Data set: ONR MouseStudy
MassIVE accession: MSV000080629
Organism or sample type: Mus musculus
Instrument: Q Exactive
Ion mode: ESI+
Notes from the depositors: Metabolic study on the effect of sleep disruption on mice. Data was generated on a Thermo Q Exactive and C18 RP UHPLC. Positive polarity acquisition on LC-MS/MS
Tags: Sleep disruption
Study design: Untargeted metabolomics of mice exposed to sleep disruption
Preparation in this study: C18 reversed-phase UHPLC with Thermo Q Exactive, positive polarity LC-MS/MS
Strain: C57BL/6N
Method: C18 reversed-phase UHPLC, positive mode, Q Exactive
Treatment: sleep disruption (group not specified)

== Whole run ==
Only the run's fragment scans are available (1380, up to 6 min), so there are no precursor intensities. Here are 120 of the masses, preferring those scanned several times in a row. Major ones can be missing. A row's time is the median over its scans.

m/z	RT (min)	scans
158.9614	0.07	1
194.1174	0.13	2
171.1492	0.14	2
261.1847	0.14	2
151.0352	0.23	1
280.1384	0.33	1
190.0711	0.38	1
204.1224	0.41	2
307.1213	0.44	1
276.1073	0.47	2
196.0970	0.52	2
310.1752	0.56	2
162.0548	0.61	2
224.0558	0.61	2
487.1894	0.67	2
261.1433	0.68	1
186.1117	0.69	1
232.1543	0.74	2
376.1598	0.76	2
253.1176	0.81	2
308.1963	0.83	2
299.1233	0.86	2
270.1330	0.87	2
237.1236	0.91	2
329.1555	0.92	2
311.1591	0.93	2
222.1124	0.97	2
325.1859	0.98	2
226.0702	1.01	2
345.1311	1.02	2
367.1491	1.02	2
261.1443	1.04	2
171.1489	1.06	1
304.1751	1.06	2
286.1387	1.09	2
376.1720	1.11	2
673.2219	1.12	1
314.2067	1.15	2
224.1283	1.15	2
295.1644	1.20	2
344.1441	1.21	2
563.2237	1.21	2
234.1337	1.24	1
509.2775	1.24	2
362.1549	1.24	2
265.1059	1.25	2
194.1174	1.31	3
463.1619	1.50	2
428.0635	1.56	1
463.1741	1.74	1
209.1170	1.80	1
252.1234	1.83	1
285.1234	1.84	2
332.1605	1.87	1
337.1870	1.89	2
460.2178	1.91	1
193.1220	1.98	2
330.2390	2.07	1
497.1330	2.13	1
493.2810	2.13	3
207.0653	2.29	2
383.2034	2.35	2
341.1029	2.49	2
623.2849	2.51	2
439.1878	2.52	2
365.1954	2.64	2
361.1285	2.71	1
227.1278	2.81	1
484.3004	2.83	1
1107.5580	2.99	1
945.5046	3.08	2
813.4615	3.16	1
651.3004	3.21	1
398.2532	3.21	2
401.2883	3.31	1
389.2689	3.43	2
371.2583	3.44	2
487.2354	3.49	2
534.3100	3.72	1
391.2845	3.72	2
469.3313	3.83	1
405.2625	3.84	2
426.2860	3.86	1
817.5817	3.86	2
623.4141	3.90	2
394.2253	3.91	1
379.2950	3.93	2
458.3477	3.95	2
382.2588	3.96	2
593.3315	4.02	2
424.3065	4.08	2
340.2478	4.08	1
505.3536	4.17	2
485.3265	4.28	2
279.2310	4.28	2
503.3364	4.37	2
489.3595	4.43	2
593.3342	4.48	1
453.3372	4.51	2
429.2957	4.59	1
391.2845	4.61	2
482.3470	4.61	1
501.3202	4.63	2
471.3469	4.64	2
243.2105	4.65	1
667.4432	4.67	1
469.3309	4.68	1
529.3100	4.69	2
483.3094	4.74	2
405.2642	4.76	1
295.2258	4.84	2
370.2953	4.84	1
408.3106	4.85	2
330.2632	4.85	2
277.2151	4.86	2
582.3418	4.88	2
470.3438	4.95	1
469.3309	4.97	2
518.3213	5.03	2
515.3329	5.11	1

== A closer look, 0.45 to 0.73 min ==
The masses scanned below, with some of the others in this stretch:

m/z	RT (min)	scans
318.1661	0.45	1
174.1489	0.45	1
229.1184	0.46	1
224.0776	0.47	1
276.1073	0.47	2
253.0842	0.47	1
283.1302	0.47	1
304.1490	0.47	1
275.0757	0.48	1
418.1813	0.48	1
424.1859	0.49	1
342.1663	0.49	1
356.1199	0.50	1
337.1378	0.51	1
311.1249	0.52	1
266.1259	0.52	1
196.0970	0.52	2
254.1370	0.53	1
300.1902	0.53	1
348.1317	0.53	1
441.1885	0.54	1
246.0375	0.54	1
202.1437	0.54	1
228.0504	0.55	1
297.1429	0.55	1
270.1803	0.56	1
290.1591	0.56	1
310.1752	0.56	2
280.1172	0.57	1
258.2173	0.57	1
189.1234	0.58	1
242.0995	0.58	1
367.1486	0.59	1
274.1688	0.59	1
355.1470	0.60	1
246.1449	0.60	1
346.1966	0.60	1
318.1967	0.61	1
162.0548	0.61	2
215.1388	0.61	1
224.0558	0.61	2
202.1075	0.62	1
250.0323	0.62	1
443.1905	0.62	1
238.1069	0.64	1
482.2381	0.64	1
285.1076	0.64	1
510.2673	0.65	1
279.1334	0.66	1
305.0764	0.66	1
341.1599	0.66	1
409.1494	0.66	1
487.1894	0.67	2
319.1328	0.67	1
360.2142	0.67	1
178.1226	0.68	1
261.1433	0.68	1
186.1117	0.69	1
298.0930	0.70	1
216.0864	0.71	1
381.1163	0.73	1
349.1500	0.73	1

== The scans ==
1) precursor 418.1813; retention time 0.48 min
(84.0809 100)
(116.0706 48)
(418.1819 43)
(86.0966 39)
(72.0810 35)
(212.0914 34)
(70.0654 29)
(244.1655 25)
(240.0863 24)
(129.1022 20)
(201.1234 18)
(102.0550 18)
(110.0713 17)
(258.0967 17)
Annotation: C17H28N3O9+; most likely C17H27N3O9 as [M+H]+. No structure assigned. (p = 0.94). Likely class: Carboxylic acids and derivatives.
Peak assignments: 418.1819: C17H28N3O9+ precursor; 258.0967: C11H16NO6+; 244.1655: C11H22N3O3+; 240.0863: C11H14NO5+; 212.0914: C10H14NO4+; 201.1234: C9H17N2O3+; 129.1022: C6H13N2O+; 116.0706: C5H10NO2+; 110.0713: C5H8N3+; 102.0550: C4H8NO2+; 86.0966: C5H12N+; 84.0809: C5H10N+; 72.0810: C4H10N+; 70.0654: C4H8N+

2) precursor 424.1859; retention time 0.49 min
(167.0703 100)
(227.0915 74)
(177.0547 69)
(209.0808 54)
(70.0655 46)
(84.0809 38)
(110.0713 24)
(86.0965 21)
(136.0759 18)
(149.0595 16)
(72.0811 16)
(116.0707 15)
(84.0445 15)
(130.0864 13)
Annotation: Candidate ion formulas, none certain: C23H26N3O5+, score 0.63. Top candidate: [M+H]+ of C23H25N3O5. If C23H26N3O5+: peaks explained: 227.0915 C11H15O5+, 209.0808 C11H13O4+, 177.0547 C10H9O3+, 167.0703 C9H11O3+, 149.0595 C9H9O2+, 136.0759 C8H10NO+, 130.0864 C6H12NO2+, 116.0707 C5H10NO2+, 110.0713 C5H8N3+, 86.0965 C5H12N+, 84.0809 C5H10N+, 84.0445 C4H6NO+, 72.0811 C4H10N+, 70.0655 C4H8N+.

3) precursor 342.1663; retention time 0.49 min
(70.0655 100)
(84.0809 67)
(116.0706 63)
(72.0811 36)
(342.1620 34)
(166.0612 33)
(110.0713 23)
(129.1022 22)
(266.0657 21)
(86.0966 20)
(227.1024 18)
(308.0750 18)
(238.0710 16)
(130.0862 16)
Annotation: C15H24N3O6+; most likely C15H23N3O6 as [M+H]+. No structure assigned. (p = 0.97).
Peak assignments: 342.1620: C15H24N3O6+ precursor; 238.0710: C11H12NO5+; 227.1024: C10H15N2O4+; 166.0612: C7H8N3O2+; 130.0862: C6H12NO2+; 129.1022: C6H13N2O+; 116.0706: C5H10NO2+; 110.0713: C5H8N3+; 86.0966: C5H12N+; 84.0809: C5H10N+; 72.0811: C4H10N+; 70.0655: C4H8N+
Chance of each structure for C15H23N3O6 [M+H]+: Glu-Pro-Pro, NC(CCC(=O)O)C(=O)N1CCCC1C(=O)N1CCCC1C(=O)O (0.10); something else (0.90)

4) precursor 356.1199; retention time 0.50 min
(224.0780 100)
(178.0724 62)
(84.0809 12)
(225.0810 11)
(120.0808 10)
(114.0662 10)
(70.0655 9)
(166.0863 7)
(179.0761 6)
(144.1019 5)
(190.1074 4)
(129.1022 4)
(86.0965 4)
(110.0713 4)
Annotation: C13H18N5O7+; most likely C13H17N5O7 as [M+H]+. No structure assigned. (p = 0.95).
Peak assignments: 224.0780: C8H10N5O3+; 178.0724: C7H8N5O+; 166.0863: C9H12NO2+; 144.1019: C7H14NO2+; 129.1022: C6H13N2O+; 120.0808: C8H10N+; 114.0662: C4H8N3O+; 86.0965: C5H12N+; 84.0809: C5H10N+; 70.0655: C4H8N+
Chance of each structure for C13H17N5O7 [M+H]+: CC(Nc1nc(O)c2ncn(C3OC(CO)C(O)C3O)c2n1)C(=O)O (0.39); CC(C(=O)O)C12N=CN(C3OC(CO)C(O)C3O)C1=NC(=N)NC2=O (0.04); something else (0.57)

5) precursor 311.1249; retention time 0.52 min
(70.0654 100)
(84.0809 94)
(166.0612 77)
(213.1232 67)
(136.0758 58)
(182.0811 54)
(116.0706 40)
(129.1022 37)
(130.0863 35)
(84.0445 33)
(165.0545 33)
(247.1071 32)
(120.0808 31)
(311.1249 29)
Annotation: Tentatively Glutamyltyrosine, NC(CCC(=O)NC(Cc1ccc(O)cc1)C(=O)O)C(=O)O (C14H18N2O6, [M+H]+). A better scan would help confirm this. (p = 0.68).
Peak assignments: 311.1249: C14H19N2O6+ precursor; 247.1071: C13H15N2O3+ (CH2O2 + H2O lost); 213.1232: C10H17N2O3+ (C4H2O3 lost); 182.0811: C9H12NO3+; 165.0545: C9H9O3+; 136.0758: C8H10NO+; 130.0863: C6H12NO2+; 129.1022: C6H13N2O+; 120.0808: C8H10N+; 116.0706: C5H10NO2+; 84.0809: C5H10N+; 84.0445: C4H6NO+; 70.0654: C4H8N+
Chance of each structure for C14H18N2O6 [M+H]+: Glutamyltyrosine, NC(CCC(=O)NC(Cc1ccc(O)cc1)C(=O)O)C(=O)O (0.68); something else (0.32)

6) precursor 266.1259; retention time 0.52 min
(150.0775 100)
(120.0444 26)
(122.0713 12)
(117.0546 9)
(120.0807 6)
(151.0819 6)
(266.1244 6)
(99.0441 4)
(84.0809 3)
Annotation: C11H16N5O3+; most likely C11H15N5O3 as [M+H]+. No structure assigned. (p = 0.96).
Peak assignments: 266.1244: C11H16N5O3+ precursor; 150.0775: C6H8N5+; 122.0713: C6H8N3+; 120.0807: C8H10N+; 120.0444: C7H6NO+; 117.0546: C5H9O3+; 99.0441: C5H7O2+

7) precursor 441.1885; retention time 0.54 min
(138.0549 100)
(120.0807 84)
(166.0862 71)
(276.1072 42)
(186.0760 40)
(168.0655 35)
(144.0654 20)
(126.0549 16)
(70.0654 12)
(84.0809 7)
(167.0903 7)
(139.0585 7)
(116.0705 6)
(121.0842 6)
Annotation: C20H29N2O9+; most likely C20H28N2O9 as [M+H]+. No structure assigned. (p = 0.97).
Peak assignments: 276.1072: C11H18NO7+; 186.0760: C8H12NO4+; 168.0655: C8H10NO3+; 166.0862: C9H12NO2+; 144.0654: C6H10NO3+; 138.0549: C7H8NO2+; 126.0549: C6H8NO2+; 120.0807: C8H10N+; 116.0705: C5H10NO2+; 84.0809: C5H10N+; 70.0654: C4H8N+

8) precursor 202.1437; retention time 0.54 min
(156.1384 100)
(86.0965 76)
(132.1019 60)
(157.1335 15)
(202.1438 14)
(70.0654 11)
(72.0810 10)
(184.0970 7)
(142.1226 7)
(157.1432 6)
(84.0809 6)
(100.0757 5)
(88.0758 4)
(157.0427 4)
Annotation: C10H20NO3+; most likely C10H19NO3 as [M+H]+. No structure assigned. (p = 0.93). Likely class: Carboxylic acids and derivatives.
Peak assignments: 202.1438: C10H20NO3+ precursor; 156.1384: C9H18NO+ (CH2O2 lost); 142.1226: C8H16NO+ (C2H4O2 lost); 132.1019: C6H14NO2+ (C4H6O lost); 100.0757: C5H10NO+; 88.0758: C4H10NO+; 86.0965: C5H12N+; 84.0809: C5H10N+; 72.0810: C4H10N+; 70.0654: C4H8N+

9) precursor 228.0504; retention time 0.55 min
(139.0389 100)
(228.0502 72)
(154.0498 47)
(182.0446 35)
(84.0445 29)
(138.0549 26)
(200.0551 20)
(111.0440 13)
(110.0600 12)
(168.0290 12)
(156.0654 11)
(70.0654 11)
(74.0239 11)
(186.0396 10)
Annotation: C9H10NO6+; most likely C9H9NO6 as [M+H]+. No structure assigned. (p = 0.73).
Peak assignments: 228.0502: C9H10NO6+ precursor; 200.0551: C8H10NO5+ (CO lost); 186.0396: C7H8NO5+ (C2H2O lost); 182.0446: C8H8NO4+ (CH2O2 lost); 168.0290: C7H6NO4+ (C2H4O2 lost); 156.0654: C7H10NO3+ (C2O3 lost); 154.0498: C7H8NO3+ (C2H2O3 lost); 139.0389: C7H7O3+ (C2H3NO3 lost); 138.0549: C7H8NO2+ (C2H2O4 lost); 111.0440: C6H7O2+; 110.0600: C6H8NO+; 84.0445: C4H6NO+; 74.0239: C2H4NO2+

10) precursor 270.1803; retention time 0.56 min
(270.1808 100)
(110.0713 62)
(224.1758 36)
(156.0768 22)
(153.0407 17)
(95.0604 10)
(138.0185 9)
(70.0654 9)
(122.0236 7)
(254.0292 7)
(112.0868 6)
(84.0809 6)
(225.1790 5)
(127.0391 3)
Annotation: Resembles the [M+H]+ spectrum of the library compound (CCCCCCCCC(=O)NC(Cc1c[nH]cn1)C(=O)O, m/z 296.1969); the precursor differs by -C2H2. So [M+H]+ of C13H23N3O3. Treat the relationship as a lead only.
Peak assignments: 270.1808: C13H24N3O3+ precursor; 224.1758: C12H22N3O+ (CH2O2 lost); 156.0768: C6H10N3O2+; 112.0868: C5H10N3+; 110.0713: C5H8N3+; 95.0604: C5H7N2+; 84.0809: C5H10N+; 70.0654: C4H8N+

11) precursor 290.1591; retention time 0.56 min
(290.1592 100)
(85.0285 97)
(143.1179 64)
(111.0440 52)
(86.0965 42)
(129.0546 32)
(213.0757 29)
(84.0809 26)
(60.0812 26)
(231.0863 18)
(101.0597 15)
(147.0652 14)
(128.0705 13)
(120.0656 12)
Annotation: CAR 6:1;O2, C13H23NO6, [M+H]+; acylcarnitine by its class-specific fragments.
Peak assignments: 290.1592: C13H24NO6+ precursor; 231.0863: C10H15O6+ (C3H9N lost); 213.0757: C10H13O5+; 147.0652: C6H11O4+; 129.0546: C6H9O3+; 128.0705: C6H10NO2+; 120.0656: C4H10NO3+; 111.0440: C6H7O2+; 101.0597: C5H9O2+; 86.0965: C5H12N+; 85.0285: C4H5O2+; 84.0809: C5H10N+; 60.0812: C3H10N+

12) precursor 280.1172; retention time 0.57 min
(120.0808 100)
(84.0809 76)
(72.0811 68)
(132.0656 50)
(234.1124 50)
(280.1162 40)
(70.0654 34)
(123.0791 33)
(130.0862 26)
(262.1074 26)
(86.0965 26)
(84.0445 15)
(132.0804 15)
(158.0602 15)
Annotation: The ion is C14H18NO5+. (p = 0.99).
Peak assignments: 280.1162: C14H18NO5+ precursor; 262.1074: C14H16NO4+ (H2O lost); 234.1124: C13H16NO3+ (CH2O2 lost); 158.0602: C10H8NO+; 132.0804: C9H10N+; 132.0656: C5H10NO3+; 130.0862: C6H12NO2+; 120.0808: C8H10N+; 86.0965: C5H12N+; 84.0809: C5H10N+; 84.0445: C4H6NO+; 72.0811: C4H10N+; 70.0654: C4H8N+

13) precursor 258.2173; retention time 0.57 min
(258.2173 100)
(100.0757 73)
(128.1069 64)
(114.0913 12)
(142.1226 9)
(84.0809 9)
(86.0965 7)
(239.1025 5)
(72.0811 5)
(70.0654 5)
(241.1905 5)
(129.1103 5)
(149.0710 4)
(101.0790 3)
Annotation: C13H28N3O2+; most likely C13H27N3O2 as [M+H]+. No structure assigned. (p = 0.84).
Peak assignments: 258.2173: C13H28N3O2+ precursor; 241.1905: C13H25N2O2+ (NH3 lost); 142.1226: C8H16NO+; 128.1069: C7H14NO+; 114.0913: C6H12NO+; 100.0757: C5H10NO+; 86.0965: C5H12N+; 84.0809: C5H10N+; 72.0811: C4H10N+; 70.0654: C4H8N+
Chance of each structure for C13H27N3O2 [M+H]+: CCCC(=O)NCCCCNCCCNC(C)=O (in silico) (0.12); CCCC(=O)NCCCNCCCCNC(C)=O (in silico) (0.07); something else (0.81)

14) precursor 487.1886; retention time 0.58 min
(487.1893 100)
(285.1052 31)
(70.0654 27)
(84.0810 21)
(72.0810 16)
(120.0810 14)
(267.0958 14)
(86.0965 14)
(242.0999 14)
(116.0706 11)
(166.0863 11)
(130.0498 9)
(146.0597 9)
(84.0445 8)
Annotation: Candidate ion formulas, none certain: C25H31N2O6S+, score 0.12. Small ions: 130.0498 C5H8NO3+, 120.0810 C8H10N+, 116.0706 C5H10NO2+, 86.0965 C5H12N+, 84.0810 C5H10N+, 84.0445 C4H6NO+, 72.0810 C4H10N+, 70.0654 C4H8N+. Possible markers: 120.0810 (phenylalanine immonium), 86.0965 (leucine or isoleucine immonium), 84.0810 (lysine or pipecolate immonium).

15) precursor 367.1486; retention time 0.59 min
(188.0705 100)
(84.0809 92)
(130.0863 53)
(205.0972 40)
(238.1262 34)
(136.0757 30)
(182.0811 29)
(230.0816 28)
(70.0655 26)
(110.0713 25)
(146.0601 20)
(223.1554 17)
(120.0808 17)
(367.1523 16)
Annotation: Tentative composition C15H24N2NaO7+. Another ion of the same compound would help confirm this. (p = 0.70).
Peak assignments: 230.0816: C13H12NO3+; 205.0972: C11H13N2O2+; 188.0705: C11H10NO2+; 182.0811: C9H12NO3+; 146.0601: C9H8NO+; 136.0757: C8H10NO+; 130.0863: C6H12NO2+; 120.0808: C8H10N+; 84.0809: C5H10N+; 70.0655: C4H8N+

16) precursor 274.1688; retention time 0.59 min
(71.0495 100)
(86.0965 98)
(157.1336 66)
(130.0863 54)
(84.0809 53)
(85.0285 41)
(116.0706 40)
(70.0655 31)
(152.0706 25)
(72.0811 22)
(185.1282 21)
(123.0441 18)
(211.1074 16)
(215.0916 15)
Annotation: Small ions: 157.1336 C8H17N2O+, 86.0965 C5H12N+, 84.0809 C5H10N+, 72.0811 C4H10N+, 71.0495 C4H7O+, 70.0655 C4H8N+. Possible markers: 86.0965 (leucine or isoleucine immonium), 84.0809 (lysine or pipecolate immonium), 70.0655 (proline immonium).

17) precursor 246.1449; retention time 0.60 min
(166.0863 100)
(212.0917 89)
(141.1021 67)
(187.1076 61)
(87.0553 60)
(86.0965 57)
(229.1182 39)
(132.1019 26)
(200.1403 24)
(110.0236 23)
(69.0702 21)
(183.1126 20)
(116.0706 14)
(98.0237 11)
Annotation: C10H20N3O4+; most likely C10H19N3O4 as [M+H]+. No structure assigned. (p = 0.98). Likely class: Carboxylic acids and derivatives.
Peak assignments: 229.1182: C10H17N2O4+ (NH3 lost); 200.1403: C9H18N3O2+ (CH2O2 lost); 187.1076: C8H15N2O3+ (C2H5NO lost); 183.1126: C9H15N2O2+ (CH5NO2 lost); 166.0863: C9H12NO2+; 141.1021: C7H13N2O+; 132.1019: C6H14NO2+; 116.0706: C5H10NO2+; 110.0236: C5H4NO2+; 98.0237: C4H4NO2+; 87.0553: C3H7N2O+; 86.0965: C5H12N+; 69.0702: C5H9+
Chance of each structure for C10H19N3O4 [M+H]+: Asparaginyl-Isoleucine, CCC(C)C(NC(=O)C(N)CC(N)=O)C(=O)O (0.18); Asn-Leu, CC(C)CC(NC(=O)C(N)CC(N)=O)C(=O)O (0.04); something else (0.78)

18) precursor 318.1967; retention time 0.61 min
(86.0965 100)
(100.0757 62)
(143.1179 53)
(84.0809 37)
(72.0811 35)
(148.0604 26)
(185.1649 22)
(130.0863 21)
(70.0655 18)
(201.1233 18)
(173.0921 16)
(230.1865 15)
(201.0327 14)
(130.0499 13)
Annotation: Small ions: 143.1179 C7H15N2O+, 100.0757 C5H10NO+, 86.0965 C5H12N+, 84.0809 C5H10N+, 72.0811 C4H10N+, 70.0655 C4H8N+. Possible markers: 86.0965 (leucine or isoleucine immonium), 84.0809 (lysine or pipecolate immonium), 70.0655 (proline immonium).

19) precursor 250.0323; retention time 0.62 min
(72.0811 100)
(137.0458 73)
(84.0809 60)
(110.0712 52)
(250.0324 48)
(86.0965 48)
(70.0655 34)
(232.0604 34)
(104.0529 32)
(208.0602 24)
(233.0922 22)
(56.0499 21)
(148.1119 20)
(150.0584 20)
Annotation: Comes out with scan 9, and together they fit one molecule, C9H9NO6, as [M+H]+ there and [M+Na]+ here. That would make the ion C9H9NNaO6+.

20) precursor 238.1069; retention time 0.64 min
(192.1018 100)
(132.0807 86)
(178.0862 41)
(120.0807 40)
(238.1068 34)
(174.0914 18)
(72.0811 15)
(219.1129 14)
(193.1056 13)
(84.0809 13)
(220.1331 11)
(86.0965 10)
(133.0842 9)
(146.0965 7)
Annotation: C12H16NO4+; most likely C12H15NO4 as [M+H]+. No structure assigned. (p = 0.99). Likely class: Carboxylic acids and derivatives.
Peak assignments: 238.1068: C12H16NO4+ precursor; 192.1018: C11H14NO2+ (CH2O2 lost); 178.0862: C10H12NO2+ (C2H4O2 lost); 174.0914: C11H12NO+ (CH2O2 + H2O lost); 146.0965: C10H12N+ (C2H4O4 lost); 132.0807: C9H10N+; 120.0807: C8H10N+; 86.0965: C5H12N+; 84.0809: C5H10N+; 72.0811: C4H10N+
Chance of each structure for C12H15NO4 [M+H]+: 2-[(2-methoxyacetyl)amino]-3-phenylpropanoic acid, COCC(=O)NC(Cc1ccccc1)C(=O)O (0.10); 2-(2-carboxyethylamino)-3-phenylpropanoic acid, O=C(O)CCNC(Cc1ccccc1)C(=O)O (in silico) (0.05); something else (0.85)

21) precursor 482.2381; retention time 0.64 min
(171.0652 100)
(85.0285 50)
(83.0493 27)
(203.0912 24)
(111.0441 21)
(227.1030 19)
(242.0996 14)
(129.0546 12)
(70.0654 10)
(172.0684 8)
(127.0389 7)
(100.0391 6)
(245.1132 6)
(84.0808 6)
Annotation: Small ions: 129.0546 C6H9O3+, 111.0441 C6H7O2+, 100.0391 C4H6NO2+, 85.0285 C4H5O2+, 84.0808 C5H10N+, 83.0493 C5H7O+, 70.0654 C4H8N+.

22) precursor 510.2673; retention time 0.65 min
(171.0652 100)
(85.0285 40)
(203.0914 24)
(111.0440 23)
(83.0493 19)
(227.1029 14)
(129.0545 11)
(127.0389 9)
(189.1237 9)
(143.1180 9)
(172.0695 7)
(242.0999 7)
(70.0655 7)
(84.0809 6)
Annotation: Small ions: 143.1180 C7H15N2O+, 85.0285 C4H5O2+, 84.0809 C5H10N+, 83.0493 C5H7O+, 70.0655 C4H8N+.

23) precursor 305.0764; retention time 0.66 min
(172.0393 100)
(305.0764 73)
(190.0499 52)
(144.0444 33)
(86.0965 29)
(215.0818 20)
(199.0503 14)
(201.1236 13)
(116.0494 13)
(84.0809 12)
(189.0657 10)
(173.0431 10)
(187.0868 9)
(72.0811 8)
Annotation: The ion is C14H13N2O6+. (p = 1.00). Likely class: Carboxylic acids and derivatives.
Peak assignments: 305.0764: C14H13N2O6+ precursor; 215.0818: C12H11N2O2+ (C2H2O4 lost); 199.0503: C11H7N2O2+; 190.0499: C10H8NO3+; 189.0657: C10H9N2O2+; 187.0868: C11H11N2O+; 172.0393: C10H6NO2+; 144.0444: C9H6NO+; 116.0494: C8H6N+

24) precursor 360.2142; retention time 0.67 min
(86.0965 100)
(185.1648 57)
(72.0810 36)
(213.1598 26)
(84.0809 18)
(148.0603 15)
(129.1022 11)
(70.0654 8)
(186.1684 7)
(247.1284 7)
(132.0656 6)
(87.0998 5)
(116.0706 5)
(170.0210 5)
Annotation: C16H30N3O6+; most likely C16H29N3O6 as [M+H]+. No structure assigned. (p = 0.96).
Peak assignments: 247.1284: C10H19N2O5+; 213.1598: C11H21N2O2+; 185.1648: C10H21N2O+; 148.0603: C5H10NO4+; 132.0656: C5H10NO3+; 129.1022: C6H13N2O+; 116.0706: C5H10NO2+; 86.0965: C5H12N+; 84.0809: C5H10N+; 72.0810: C4H10N+; 70.0654: C4H8N+
Chance of each structure for C16H29N3O6 [M+H]+: Leu-Val-Glu, CC(C)CC(N)C(=O)NC(C(=O)NC(CCC(=O)O)C(=O)O)C(C)C (0.08); Val-Leu-Glu, CC(C)CC(NC(=O)C(N)C(C)C)C(=O)NC(CCC(=O)O)C(=O)O (0.06); something else (0.86)

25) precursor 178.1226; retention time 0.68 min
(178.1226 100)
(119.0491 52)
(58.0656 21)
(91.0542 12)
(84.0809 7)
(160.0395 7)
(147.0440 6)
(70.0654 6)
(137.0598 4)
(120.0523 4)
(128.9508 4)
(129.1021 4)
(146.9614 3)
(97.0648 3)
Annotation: The ion is C11H16NO+. (p = 1.00).
Peak assignments: 178.1226: C11H16NO+ precursor; 119.0491: C8H7O+ (C3H9N lost); 97.0648: C6H9O+ (C5H7N lost); 91.0542: C7H7+ (C4H9NO lost); 84.0809: C5H10N+ (C6H6O lost); 70.0654: C4H8N+; 58.0656: C3H8N+
Chance of each structure for C11H16NO [M]+: (2-formylphenyl)methyl-trimethylazanium, C[N+](C)(C)Cc1ccccc1C=O (0.38); (3-formylphenyl)methyl-trimethylazanium, C[N+](C)(C)Cc1cccc(C=O)c1 (0.18); trimethyl(phenacyl)azanium, C[N+](C)(C)CC(=O)c1ccccc1 (0.08); (4-formylphenyl)methyl-trimethylazanium, C[N+](C)(C)Cc1ccc(C=O)cc1 (0.05); something else (0.31)

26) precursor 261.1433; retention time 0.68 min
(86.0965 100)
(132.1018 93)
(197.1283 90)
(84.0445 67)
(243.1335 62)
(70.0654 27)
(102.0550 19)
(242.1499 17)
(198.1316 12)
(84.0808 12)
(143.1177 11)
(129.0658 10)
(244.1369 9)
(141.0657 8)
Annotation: C11H21N2O5+; most likely C11H20N2O5 as [M+H]+. No structure assigned. (p = 0.97). Likely class: Carboxylic acids and derivatives.
Peak assignments: 243.1335: C11H19N2O4+ (H2O lost); 197.1283: C10H17N2O2+ (CH2O2 + H2O lost); 143.1177: C7H15N2O+; 141.0657: C6H9N2O2+; 132.1018: C6H14NO2+; 129.0658: C5H9N2O2+; 102.0550: C4H8NO2+; 86.0965: C5H12N+; 84.0808: C5H10N+; 84.0445: C4H6NO+; 70.0654: C4H8N+
Chance of each structure for C11H20N2O5 [M+H]+: glutamylisoleucine, CCC(C)C(NC(=O)C(N)CCC(=O)O)C(=O)O (0.43); Glu-Leu, CC(C)CC(NC(=O)C(N)CCC(=O)O)C(=O)O (0.03); gamma-Glu-Ile, CCC(C)C(NC(=O)CCC(N)C(=O)O)C(=O)O (0.03); something else (0.51)

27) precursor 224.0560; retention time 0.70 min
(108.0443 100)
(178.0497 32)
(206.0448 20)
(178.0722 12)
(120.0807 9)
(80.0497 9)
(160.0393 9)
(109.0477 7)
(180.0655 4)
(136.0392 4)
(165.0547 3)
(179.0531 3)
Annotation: C10H10NO5+; most likely C10H9NO5 as [M+H]+. No structure assigned. (p = 0.74).
Peak assignments: 206.0448: C10H8NO4+ (H2O lost); 180.0655: C9H10NO3+ (CO2 lost); 178.0497: C9H8NO3+ (CH2O2 lost); 160.0393: C9H6NO2+ (CH2O2 + H2O lost); 108.0443: C6H6NO+; 80.0497: C5H6N+
Chance of each structure for C10H9NO5 [M+H]+: O=Cc1ccc2n1C(CC(=O)O)C(=O)OC2 (in silico) (0.09); O=C1C=CC(=NC(CC(=O)O)C(=O)O)C=C1 (in silico) (0.04); something else (0.87)

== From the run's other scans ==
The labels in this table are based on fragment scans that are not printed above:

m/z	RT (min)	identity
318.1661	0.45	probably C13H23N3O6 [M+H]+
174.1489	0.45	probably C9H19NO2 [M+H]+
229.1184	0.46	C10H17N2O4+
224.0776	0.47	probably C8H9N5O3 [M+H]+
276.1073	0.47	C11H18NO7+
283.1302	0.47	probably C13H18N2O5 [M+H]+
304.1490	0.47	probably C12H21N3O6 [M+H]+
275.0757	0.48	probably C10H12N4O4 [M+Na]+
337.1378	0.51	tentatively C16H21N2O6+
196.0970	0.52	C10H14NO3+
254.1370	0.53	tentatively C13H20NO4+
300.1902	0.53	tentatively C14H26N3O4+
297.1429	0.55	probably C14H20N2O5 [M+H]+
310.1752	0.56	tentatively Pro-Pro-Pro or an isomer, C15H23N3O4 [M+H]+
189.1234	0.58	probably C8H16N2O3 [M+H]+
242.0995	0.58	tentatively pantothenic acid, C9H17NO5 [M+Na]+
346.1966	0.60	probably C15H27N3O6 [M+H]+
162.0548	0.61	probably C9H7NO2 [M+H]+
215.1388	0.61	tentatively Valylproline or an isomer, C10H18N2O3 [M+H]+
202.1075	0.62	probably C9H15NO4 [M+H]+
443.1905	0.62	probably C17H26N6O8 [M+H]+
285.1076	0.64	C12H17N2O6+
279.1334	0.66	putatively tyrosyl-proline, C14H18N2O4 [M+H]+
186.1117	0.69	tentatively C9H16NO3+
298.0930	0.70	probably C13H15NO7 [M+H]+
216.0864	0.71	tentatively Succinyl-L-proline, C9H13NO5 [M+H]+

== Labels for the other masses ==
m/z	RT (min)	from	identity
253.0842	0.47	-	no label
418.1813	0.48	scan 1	probably C17H27N3O9 [M+H]+
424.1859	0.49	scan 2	no label
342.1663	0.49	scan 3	probably C15H23N3O6 [M+H]+
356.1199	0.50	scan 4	probably C13H17N5O7 [M+H]+
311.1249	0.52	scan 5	tentatively Glutamyltyrosine, C14H18N2O6 [M+H]+
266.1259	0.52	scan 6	probably C11H15N5O3 [M+H]+
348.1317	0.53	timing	probably [M+K]+ of the molecule that gives 310.1752 (tentatively Pro-Pro-Pro or an isomer)
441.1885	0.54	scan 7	probably C20H28N2O9 [M+H]+
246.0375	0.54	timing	probably [M+Na]+ of the molecule that gives 224.0558 (C10H9NO5)
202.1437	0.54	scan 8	probably C10H19NO3 [M+H]+
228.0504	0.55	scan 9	probably C9H9NO6 [M+H]+
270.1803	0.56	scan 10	probably C13H23N3O3 [M+H]+
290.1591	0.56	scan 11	CAR 6:1;O2, C13H23NO6 [M+H]+
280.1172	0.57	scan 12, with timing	probably [M+H-NH3]+ of the molecule that gives 297.1429 (C14H20N2O5)
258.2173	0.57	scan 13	probably C13H27N3O2 [M+H]+
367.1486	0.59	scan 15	tentatively C15H24N2NaO7+
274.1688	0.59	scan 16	no label
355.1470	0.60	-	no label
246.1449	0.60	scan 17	probably C10H19N3O4 [M+H]+
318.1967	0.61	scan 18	no label
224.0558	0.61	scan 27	probably C10H9NO5 [M+H]+
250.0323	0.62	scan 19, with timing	probably [M+Na]+ of the molecule that gives 228.0504 (C9H9NO6)
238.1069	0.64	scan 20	probably C12H15NO4 [M+H]+
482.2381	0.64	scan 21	no label
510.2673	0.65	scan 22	no label
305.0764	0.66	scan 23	C14H13N2O6+
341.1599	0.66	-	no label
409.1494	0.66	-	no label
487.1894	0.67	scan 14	no label
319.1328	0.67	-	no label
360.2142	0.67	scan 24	probably C16H29N3O6 [M+H]+
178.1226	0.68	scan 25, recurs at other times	C11H16NO+ (perhaps background, or a peak's tail)
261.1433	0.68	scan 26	probably C11H20N2O5 [M+H]+
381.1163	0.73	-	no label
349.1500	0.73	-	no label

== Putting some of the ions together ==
- At 0.55 min, 2 masses probably come from one molecule, C9H9NO6: 228.0504 [M+H]+ and 250.0323 [M+Na]+.
- At 0.55 min, 2 masses probably come from one molecule, C14H20N2O5: 297.1429 [M+H]+ and 280.1172 [M+H-NH3]+.
- At 0.56 min, 2 masses probably come from one molecule, tentatively Pro-Pro-Pro or an isomer (C15H23N3O4): 310.1752 [M+H]+ and 348.1317 [M+K]+.
- At 0.61 min, 2 masses probably come from one molecule, C10H9NO5: 224.0558 [M+H]+ and 246.0375 [M+Na]+.